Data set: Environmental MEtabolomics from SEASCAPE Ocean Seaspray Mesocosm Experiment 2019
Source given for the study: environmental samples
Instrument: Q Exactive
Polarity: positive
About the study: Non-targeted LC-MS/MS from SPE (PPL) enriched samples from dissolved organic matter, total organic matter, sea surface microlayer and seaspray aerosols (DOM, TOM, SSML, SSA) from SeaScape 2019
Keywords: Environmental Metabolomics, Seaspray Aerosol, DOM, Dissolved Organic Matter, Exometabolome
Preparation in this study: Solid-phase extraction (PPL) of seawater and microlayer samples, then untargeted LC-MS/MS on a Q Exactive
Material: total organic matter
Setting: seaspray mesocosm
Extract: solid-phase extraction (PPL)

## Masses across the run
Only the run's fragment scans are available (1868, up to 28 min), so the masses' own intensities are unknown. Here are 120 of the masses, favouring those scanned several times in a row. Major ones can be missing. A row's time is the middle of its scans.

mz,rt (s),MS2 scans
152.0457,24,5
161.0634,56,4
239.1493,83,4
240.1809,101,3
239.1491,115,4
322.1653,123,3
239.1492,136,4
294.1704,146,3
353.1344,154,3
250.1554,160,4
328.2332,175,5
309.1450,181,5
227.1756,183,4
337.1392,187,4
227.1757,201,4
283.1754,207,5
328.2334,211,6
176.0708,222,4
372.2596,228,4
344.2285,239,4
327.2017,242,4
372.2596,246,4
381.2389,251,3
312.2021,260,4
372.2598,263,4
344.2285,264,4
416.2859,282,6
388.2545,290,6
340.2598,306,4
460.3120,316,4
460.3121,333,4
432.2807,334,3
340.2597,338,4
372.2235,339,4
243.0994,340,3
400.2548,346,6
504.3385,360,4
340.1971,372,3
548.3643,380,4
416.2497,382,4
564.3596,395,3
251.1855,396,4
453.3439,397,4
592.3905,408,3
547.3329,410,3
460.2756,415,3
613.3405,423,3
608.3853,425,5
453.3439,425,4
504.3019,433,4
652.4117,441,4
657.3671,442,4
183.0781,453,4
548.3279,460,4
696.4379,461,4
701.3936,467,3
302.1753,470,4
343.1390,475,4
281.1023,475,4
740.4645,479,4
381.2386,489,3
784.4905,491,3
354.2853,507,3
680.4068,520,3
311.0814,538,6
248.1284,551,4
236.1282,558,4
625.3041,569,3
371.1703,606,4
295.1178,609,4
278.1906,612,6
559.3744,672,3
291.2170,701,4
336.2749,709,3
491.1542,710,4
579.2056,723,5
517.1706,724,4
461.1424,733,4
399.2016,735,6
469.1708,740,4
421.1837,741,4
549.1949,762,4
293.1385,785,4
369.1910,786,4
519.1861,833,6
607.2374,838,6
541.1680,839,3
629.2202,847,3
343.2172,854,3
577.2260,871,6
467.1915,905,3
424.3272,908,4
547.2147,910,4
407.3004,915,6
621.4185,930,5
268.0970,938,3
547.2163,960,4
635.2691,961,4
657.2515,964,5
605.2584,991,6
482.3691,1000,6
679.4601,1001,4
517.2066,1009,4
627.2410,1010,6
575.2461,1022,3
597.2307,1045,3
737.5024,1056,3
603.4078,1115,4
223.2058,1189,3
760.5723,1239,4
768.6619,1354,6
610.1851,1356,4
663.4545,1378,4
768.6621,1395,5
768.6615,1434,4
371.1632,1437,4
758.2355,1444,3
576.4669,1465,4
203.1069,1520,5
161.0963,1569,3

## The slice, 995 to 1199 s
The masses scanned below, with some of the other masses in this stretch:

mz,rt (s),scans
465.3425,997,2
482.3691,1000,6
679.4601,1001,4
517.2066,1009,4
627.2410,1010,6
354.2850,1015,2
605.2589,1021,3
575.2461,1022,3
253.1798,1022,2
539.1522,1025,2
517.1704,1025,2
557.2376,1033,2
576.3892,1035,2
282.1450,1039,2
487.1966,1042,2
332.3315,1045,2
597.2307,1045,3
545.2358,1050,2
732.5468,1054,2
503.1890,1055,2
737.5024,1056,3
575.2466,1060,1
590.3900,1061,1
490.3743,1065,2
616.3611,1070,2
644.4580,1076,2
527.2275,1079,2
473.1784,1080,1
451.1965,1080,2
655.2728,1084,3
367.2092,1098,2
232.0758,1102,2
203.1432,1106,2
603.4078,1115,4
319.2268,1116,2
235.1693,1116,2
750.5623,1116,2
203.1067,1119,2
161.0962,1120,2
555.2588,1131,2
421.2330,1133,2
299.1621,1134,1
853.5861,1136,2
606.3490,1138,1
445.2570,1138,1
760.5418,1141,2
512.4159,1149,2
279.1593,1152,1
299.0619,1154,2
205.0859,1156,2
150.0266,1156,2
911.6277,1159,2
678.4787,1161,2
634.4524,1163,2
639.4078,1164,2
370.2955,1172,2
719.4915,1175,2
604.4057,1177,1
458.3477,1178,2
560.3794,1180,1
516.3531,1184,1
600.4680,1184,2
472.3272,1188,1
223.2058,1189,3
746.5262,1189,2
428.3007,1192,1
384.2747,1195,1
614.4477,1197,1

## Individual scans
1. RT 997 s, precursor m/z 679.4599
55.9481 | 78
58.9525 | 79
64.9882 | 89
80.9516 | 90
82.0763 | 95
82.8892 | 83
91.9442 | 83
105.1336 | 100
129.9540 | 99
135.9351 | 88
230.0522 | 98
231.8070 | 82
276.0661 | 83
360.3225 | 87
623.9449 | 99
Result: Ion formula C33H68NaO12+; adduct and structure open. Another ion of the same compound would help confirm this.

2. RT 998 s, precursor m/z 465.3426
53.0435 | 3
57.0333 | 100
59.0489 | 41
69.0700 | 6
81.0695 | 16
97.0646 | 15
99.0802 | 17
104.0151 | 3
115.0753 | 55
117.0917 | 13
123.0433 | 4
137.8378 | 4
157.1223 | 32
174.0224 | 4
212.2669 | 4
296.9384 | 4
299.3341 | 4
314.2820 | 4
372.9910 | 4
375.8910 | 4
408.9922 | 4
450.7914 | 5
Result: Likely formula C24H48O8 ([M+H]+, ion C24H49O8+). (p = 0.87).
Ranked candidates:
  C=CCOCC(C)OCC(C)OCC(C)OCC(C)OCC(C)OCC(C)OCC(C)O as [M+H]+ (in silico) 16%
  PPG (8), CC(O)COC(C)COC(C)COC(C)COC(C)COC(C)COC(C)COC(C)CO as [M+H-H2O]+ 10%
  none of these 74%

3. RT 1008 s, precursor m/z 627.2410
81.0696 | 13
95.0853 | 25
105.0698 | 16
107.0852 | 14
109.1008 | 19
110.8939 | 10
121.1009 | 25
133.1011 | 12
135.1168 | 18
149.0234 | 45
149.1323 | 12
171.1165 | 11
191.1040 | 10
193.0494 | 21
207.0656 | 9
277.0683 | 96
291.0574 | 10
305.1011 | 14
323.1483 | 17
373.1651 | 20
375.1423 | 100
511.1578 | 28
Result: Likely formula C31H40O12 ([M+Na]+, ion C31H40NaO12+). This scan alone may not settle the call. (p = 0.91)

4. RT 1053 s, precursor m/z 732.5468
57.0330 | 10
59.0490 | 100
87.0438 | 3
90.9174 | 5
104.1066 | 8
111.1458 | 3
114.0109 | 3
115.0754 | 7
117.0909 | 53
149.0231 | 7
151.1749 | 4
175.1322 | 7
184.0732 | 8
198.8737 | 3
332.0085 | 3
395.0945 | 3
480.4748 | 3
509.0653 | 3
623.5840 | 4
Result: PPG (12), CC(O)COC(C)COC(C)COC(C)COC(C)COC(C)COC(C)COC(C)COC(C)COC(C)COC(C)COC(C)CO; C36H74O13, [M+NH4]+. No standard was run. (p = 0.92). Likely class: Organooxygen compounds.
Ranked candidates for C36H74O13 [M+NH4]+:
  PPG (12), CC(O)COC(C)COC(C)COC(C)COC(C)COC(C)COC(C)COC(C)COC(C)COC(C)COC(C)COC(C)CO 92%
  none of these 8%

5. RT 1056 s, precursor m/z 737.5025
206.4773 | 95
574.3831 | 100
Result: Comes out with scan 4, and together they fit one molecule, C36H74O13, as [M+NH4]+ there and [M+Na]+ here. The ion is then C36H74NaO13+.

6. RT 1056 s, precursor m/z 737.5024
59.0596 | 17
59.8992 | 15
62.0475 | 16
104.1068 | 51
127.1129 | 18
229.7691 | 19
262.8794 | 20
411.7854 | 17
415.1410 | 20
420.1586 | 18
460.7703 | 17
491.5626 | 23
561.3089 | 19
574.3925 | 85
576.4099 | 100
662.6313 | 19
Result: Comes out with scan 4, and the two masses fit one molecule, C36H74O13, as [M+NH4]+ there and [M+Na]+ here. So this ion is probably C36H74NaO13+.

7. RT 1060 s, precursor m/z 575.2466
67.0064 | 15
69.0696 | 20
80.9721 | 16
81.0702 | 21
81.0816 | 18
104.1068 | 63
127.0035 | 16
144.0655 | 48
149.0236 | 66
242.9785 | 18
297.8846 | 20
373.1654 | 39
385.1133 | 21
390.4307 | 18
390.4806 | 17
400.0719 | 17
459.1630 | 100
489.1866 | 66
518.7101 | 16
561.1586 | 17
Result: Ion formula probably C28H40NaO11+.

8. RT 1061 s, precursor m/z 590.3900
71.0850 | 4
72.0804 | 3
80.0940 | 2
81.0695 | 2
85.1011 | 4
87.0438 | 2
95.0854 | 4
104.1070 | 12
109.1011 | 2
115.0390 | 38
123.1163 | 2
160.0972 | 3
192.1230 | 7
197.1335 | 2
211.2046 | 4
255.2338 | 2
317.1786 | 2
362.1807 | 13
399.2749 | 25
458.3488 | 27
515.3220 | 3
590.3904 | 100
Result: Mass differences fit C5H8O4 to 458.3488. Fragments with one fitting formula: 115.0390 C5H7O3+, 104.1070 C5H14NO+, 95.0854 C7H11+, 85.1011 C6H13+, 72.0804 C4H10N+. Candidate ion formulas, none certain: C30H56NO10+ 0.71.

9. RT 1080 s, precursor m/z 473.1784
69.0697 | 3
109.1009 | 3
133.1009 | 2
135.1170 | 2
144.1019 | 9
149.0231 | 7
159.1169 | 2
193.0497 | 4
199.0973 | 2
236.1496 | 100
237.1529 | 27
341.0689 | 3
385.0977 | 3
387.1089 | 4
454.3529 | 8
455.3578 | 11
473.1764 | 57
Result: Ion formula probably C23H30NaO9+. This scan alone may not settle the call. Some main peaks are unassigned, so the spectrum may be mixed.

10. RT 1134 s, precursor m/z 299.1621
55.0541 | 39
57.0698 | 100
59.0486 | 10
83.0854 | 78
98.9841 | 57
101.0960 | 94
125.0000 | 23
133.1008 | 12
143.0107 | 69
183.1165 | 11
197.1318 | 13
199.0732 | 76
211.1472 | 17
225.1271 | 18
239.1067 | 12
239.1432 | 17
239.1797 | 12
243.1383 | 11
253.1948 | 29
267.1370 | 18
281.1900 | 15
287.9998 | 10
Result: C12H27O6P, [M+H]+: Bis(2-butoxyethyl) hydrogen phosphate or an isomer (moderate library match). CCCCOCCOP(=O)(O)OCCOCCCC

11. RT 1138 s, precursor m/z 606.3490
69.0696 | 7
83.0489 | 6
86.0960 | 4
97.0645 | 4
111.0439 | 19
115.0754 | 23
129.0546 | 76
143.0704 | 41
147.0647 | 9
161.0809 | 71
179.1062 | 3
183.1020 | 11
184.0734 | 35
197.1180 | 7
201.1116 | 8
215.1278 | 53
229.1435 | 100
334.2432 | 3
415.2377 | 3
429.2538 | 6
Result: Fragments with one fitting formula: 161.0809 C7H13O4+, 143.0704 C7H11O3+, 129.0546 C6H9O3+, 115.0754 C6H11O2+, 111.0439 C6H7O2+. Candidate ion formulas, none certain: C29H52NO12+ 0.74.

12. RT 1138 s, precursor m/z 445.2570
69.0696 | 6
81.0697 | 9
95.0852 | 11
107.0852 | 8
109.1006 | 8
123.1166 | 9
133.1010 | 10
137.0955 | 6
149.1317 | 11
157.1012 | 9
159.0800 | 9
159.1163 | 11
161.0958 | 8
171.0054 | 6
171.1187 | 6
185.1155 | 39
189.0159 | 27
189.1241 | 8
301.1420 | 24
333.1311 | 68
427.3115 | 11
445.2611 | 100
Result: Fragments with one fitting formula: 157.1012 C12H13+, 133.1010 C10H13+, 123.1166 C9H15+, 95.0852 C7H11+, 81.0697 C6H9+.

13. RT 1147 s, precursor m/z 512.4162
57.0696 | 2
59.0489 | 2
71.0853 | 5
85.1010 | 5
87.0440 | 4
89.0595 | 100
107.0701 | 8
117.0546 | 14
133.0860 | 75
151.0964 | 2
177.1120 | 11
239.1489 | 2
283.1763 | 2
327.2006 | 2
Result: Likely formula C26H54O8 ([M+NH4]+, ion C26H58NO8+). (p = 0.93). Likely class: Organooxygen compounds.
Ranked candidates for C26H54O8 [M+NH4]+:
  Dodecylheptaglycol, CCCCCCCCCCCCOCCOCCOCCOCCOCCOCCOCCO 32%
  CCCCCCCCCCC(C)OCCOCCOCCOCCOCCOCCOCCO (in silico) 4%
  none of these 64%

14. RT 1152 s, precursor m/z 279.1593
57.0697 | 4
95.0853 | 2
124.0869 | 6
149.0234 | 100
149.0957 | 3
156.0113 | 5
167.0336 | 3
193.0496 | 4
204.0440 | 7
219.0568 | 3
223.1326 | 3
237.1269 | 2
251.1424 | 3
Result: Likely formula C16H22O4 ([M+H]+, ion C16H23O4+). (p = 0.98). Likely class: Benzene and substituted derivatives.
Ranked candidates for C16H22O4 [M+H]+:
  Dibutyl phthalate, CCCCOC(=O)c1ccccc1C(=O)OCCCC 17%
  Diisobutyl phthalate, CC(C)COC(=O)c1ccccc1C(=O)OCC(C)C 7%
  MEHP, CCCCC(CC)COC(=O)c1ccccc1C(=O)O 4%
  none of these 72%

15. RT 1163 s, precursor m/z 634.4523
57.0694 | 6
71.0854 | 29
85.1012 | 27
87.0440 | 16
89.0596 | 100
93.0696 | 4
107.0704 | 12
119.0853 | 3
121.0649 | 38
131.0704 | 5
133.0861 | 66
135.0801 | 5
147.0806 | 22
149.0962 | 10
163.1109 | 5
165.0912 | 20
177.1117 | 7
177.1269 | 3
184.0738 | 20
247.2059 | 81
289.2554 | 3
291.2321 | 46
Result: Putatively Nonoxynol-9 (C33H60O10, [M+NH4]+): CCCCCCCCCc1ccc(OCCOCCOCCOCCOCCOCCOCCOCCOCCO)cc1

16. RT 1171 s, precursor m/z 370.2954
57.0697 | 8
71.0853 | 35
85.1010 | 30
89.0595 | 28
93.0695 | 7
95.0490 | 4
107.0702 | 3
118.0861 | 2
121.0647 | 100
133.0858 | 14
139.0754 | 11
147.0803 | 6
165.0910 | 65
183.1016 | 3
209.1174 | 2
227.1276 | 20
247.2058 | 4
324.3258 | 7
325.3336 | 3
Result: Likely formula C21H36O4 ([M+NH4]+, ion C21H40NO4+). (p = 0.96). Likely class: Phenol ethers.
Ranked candidates for C21H36O4 [M+NH4]+:
  CCCCCCC(C)(C)c1ccc(OCCOCCOCCO)cc1 29%
  none of these 71%

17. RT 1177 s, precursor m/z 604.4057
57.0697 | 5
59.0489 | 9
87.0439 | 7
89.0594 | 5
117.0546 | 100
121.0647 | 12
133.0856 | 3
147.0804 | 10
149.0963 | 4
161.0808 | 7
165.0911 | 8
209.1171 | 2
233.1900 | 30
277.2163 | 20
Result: Likely formula C31H54O10 ([M+NH4]+, ion C31H58NO10+). (p = 1.00). Likely class: Benzene and substituted derivatives.
Ranked candidates for C31H54O10 [M+NH4]+:
  COC(=O)COCCOCCOCCOCCOCCOCCOCCOc1ccc(C(C)(C)CC(C)(C)C)cc1 (in silico) 17%
  CCCCCCCCc1ccc(OCCOCCOCCOCCOCCOCCOCCOCC(=O)OC)cc1 10%
  none of these 73%

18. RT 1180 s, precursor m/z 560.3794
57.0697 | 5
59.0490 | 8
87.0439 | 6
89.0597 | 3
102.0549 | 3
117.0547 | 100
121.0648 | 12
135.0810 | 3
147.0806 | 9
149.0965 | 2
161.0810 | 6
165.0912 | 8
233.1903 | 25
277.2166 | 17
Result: Likely formula C29H50O9 ([M+NH4]+, ion C29H54NO9+). (p = 0.99).
Ranked candidates for C29H50O9 [M+NH4]+:
  COC(=O)COCCOCCOCCOCCOCCOCCOc1ccc(C(C)(C)CC(C)(C)C)cc1 (in silico) 22%
  CCCCCCCCc1ccc(OCCOCCOCCOCCOCCOCCOCC(=O)OC)cc1 4%
  none of these 74%

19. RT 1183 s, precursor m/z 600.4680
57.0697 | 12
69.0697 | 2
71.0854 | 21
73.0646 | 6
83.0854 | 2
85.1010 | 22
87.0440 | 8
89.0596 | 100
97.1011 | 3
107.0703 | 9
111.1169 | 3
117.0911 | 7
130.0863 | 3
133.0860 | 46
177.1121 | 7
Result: Polidocanol, C30H62O10, [M+NH4]+, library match (level 2). SMILES C(CCCCCCCCCC)COCCOCCOCCOCCOCCOCCOCCOCCOCCO Chain, branch and double-bond positions are not determined.

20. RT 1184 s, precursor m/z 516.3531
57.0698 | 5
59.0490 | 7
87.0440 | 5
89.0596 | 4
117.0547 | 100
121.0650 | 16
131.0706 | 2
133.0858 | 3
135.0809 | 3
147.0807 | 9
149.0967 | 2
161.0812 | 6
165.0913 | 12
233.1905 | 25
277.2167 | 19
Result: Likely formula C27H46O8 ([M+NH4]+, ion C27H50NO8+). (p = 0.99).
Ranked candidates for C27H46O8 [M+NH4]+:
  COC(=O)COCCOCCOCCOCCOCCOc1ccc(C(C)(C)CC(C)(C)C)cc1 (in silico) 23%
  none of these 77%

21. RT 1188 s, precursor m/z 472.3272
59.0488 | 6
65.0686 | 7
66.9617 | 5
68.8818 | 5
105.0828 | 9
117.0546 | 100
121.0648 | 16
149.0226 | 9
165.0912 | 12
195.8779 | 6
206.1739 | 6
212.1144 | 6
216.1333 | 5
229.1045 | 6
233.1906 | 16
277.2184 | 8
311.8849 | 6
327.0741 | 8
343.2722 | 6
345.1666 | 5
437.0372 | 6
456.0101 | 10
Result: Ion formula C25H46NO7+; adduct and structure open. This scan alone may not settle the call. (p = 0.92)

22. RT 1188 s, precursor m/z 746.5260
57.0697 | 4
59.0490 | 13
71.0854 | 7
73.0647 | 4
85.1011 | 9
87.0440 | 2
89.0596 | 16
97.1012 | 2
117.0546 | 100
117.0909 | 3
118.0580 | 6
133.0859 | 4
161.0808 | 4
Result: Likely formula C36H72O14 ([M+NH4]+, ion C36H76NO14+). (p = 0.97).
Ranked candidates for C36H72O14 [M+NH4]+:
  CCCCCCCCCCCOCCOCCOCCOCCOCCOCCOCCOCCOCCOCCOCCOCC(=O)OC (in silico) 11%
  CCCCCCCCCCCCOCCOCCOCCOCCOCCOCCOCCOCCOCCOCCOCCOCC(=O)O 5%
  none of these 84%

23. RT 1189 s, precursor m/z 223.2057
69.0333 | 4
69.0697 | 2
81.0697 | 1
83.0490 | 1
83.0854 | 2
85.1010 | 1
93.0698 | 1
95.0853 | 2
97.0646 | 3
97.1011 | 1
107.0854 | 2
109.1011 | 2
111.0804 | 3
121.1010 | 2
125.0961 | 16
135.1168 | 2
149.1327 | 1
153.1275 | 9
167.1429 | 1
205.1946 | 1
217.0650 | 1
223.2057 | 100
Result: Likely formula C15H26O ([M+H]+, ion C15H27O+). (p = 0.99).
Ranked candidates for C15H26O [M+H]+:
  3-heptyl-5,5-dimethylcyclohex-2-en-1-one, CCCCCCCC1=CC(=O)CC(C)(C)C1 43%
  none of these 57%

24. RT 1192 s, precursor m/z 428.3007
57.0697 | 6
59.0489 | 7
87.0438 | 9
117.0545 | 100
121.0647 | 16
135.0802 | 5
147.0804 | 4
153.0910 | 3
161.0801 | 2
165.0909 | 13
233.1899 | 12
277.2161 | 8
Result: Likely formula C23H38O6 ([M+NH4]+, ion C23H42NO6+). (p = 0.98). Likely class: Benzene and substituted derivatives.
Ranked candidates for C23H38O6 [M+NH4]+:
  COC(=O)COCCOCCOCCOc1ccc(C(C)(C)CC(C)(C)C)cc1 (in silico) 20%
  CCCCCCCCc1ccc(OCCOCCOCCOCC(=O)OC)cc1 4%
  none of these 76%

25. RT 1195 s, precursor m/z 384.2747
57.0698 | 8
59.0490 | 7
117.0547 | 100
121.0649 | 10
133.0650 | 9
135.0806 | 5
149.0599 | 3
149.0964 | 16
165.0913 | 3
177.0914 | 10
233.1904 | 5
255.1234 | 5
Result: Ion formula C21H38NO5+; adduct and structure open. (p = 1.00)

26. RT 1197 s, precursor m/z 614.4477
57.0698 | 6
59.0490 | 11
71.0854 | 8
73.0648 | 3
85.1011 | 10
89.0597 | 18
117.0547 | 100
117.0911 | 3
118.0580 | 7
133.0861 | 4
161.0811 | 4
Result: Likely formula C30H60O11 ([M+NH4]+, ion C30H64NO11+). (p = 0.99). Likely class: Carboxylic acids and derivatives.
Ranked candidates for C30H60O11 [M+NH4]+:
  CCCCCCCCCCCOCCOCCOCCOCCOCCOCCOCCOCCOCC(=O)OC (in silico) 20%
  CCCCCCCCCCOCCOCCOCCOCCOCCOCCOCCOCCOCCC(=O)OC 4%
  none of these 76%

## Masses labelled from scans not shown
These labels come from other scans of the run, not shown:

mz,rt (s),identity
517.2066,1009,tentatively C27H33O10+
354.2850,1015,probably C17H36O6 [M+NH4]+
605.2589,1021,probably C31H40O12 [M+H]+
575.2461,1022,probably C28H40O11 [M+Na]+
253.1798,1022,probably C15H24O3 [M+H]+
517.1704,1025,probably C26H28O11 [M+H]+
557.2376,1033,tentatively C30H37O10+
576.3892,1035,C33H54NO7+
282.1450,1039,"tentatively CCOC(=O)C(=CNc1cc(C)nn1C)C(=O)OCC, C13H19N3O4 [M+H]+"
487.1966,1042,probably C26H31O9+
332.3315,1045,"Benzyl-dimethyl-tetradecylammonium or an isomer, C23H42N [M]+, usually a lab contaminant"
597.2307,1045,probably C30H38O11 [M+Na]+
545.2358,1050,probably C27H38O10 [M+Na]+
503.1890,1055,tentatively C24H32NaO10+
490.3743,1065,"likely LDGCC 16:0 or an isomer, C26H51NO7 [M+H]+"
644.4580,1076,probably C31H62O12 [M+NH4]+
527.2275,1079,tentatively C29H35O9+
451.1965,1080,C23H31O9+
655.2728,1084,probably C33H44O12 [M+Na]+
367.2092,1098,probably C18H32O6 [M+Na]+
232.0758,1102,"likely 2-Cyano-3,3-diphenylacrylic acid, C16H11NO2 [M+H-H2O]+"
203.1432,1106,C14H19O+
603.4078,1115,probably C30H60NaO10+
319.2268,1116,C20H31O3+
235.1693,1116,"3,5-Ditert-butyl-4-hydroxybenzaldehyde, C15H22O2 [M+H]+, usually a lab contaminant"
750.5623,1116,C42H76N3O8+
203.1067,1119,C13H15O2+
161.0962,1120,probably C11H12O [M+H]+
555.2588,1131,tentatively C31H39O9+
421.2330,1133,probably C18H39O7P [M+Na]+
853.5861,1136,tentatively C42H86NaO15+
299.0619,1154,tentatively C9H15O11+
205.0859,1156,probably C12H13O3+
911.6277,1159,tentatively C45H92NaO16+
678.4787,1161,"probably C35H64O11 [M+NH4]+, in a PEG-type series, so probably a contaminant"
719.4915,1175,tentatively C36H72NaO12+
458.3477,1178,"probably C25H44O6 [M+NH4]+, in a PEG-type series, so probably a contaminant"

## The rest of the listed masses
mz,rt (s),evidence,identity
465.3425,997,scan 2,probably C24H48O8 [M+H]+
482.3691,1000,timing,probably [M+NH4]+ of the molecule that gives 465.3425 (C24H48O8)
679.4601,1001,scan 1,probably C33H68NaO12+
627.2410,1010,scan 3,probably C31H40O12 [M+Na]+
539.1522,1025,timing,probably [M+Na]+ of the molecule that gives 517.1704 (C26H28O11)
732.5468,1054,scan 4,"PPG (12), C36H74O13 [M+NH4]+, usually a lab contaminant"
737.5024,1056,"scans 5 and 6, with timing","probably [M+Na]+ of the molecule that gives 732.5468 (PPG (12)), usually a lab contaminant"
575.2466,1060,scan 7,tentatively C28H40NaO11+
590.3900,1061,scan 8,unknown
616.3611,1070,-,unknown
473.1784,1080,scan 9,tentatively C23H30NaO9+ (the spectrum may be mixed)
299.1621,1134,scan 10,"tentatively Bis(2-butoxyethyl) hydrogen phosphate or an isomer, C12H27O6P [M+H]+, usually a lab contaminant"
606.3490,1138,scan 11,unknown
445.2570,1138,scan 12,unknown
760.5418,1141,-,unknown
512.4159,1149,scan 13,probably C26H54O8 [M+NH4]+
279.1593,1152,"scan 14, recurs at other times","probably C16H22O4 [M+H]+ (perhaps background, or a peak's tail)"
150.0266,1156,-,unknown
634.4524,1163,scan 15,"putatively Nonoxynol-9, C33H60O10 [M+NH4]+, usually a lab contaminant"
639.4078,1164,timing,"probably [M+Na]+ of the molecule that gives 634.4524 (putatively Nonoxynol-9), usually a lab contaminant"
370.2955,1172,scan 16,"probably C21H36O4 [M+NH4]+, in a PEG-type series, so probably a contaminant"
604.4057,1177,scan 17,"probably C31H54O10 [M+NH4]+, in a PEG-type series, so probably a contaminant"
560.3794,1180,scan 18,"probably C29H50O9 [M+NH4]+, in a PEG-type series, so probably a contaminant"
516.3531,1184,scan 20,"probably C27H46O8 [M+NH4]+, in a PEG-type series, so probably a contaminant"
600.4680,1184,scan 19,"putatively Polidocanol or an isomer, C30H62O10 [M+NH4]+, usually a lab contaminant"
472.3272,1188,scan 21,"probably C25H46NO7+, in a PEG-type series, so probably a contaminant"
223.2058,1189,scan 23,probably C15H26O [M+H]+
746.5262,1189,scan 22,"probably C36H72O14 [M+NH4]+, in a PEG-type series, so probably a contaminant"
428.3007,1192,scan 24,"probably C23H38O6 [M+NH4]+, in a PEG-type series, so probably a contaminant"
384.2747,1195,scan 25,"C21H38NO5+, in a PEG-type series, so probably a contaminant"
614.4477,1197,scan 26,"probably C30H60O11 [M+NH4]+, in a PEG-type series, so probably a contaminant"

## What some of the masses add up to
- At 997 s, 2 masses probably come from one molecule, C24H48O8: 465.3425 [M+H]+ and 482.3691 [M+NH4]+.
- At 1025 s, 2 masses probably come from one molecule, C26H28O11: 517.1704 [M+H]+ and 539.1522 [M+Na]+.
- At 1054 s, 2 masses probably come from one molecule, PPG (12) (C36H74O13), usually a lab contaminant: 732.5468 [M+NH4]+ and 737.5024 [M+Na]+.
- At 1163 s, 2 masses probably come from one molecule, putatively Nonoxynol-9 (C33H60O10), usually a lab contaminant: 634.4524 [M+NH4]+ and 639.4078 [M+Na]+.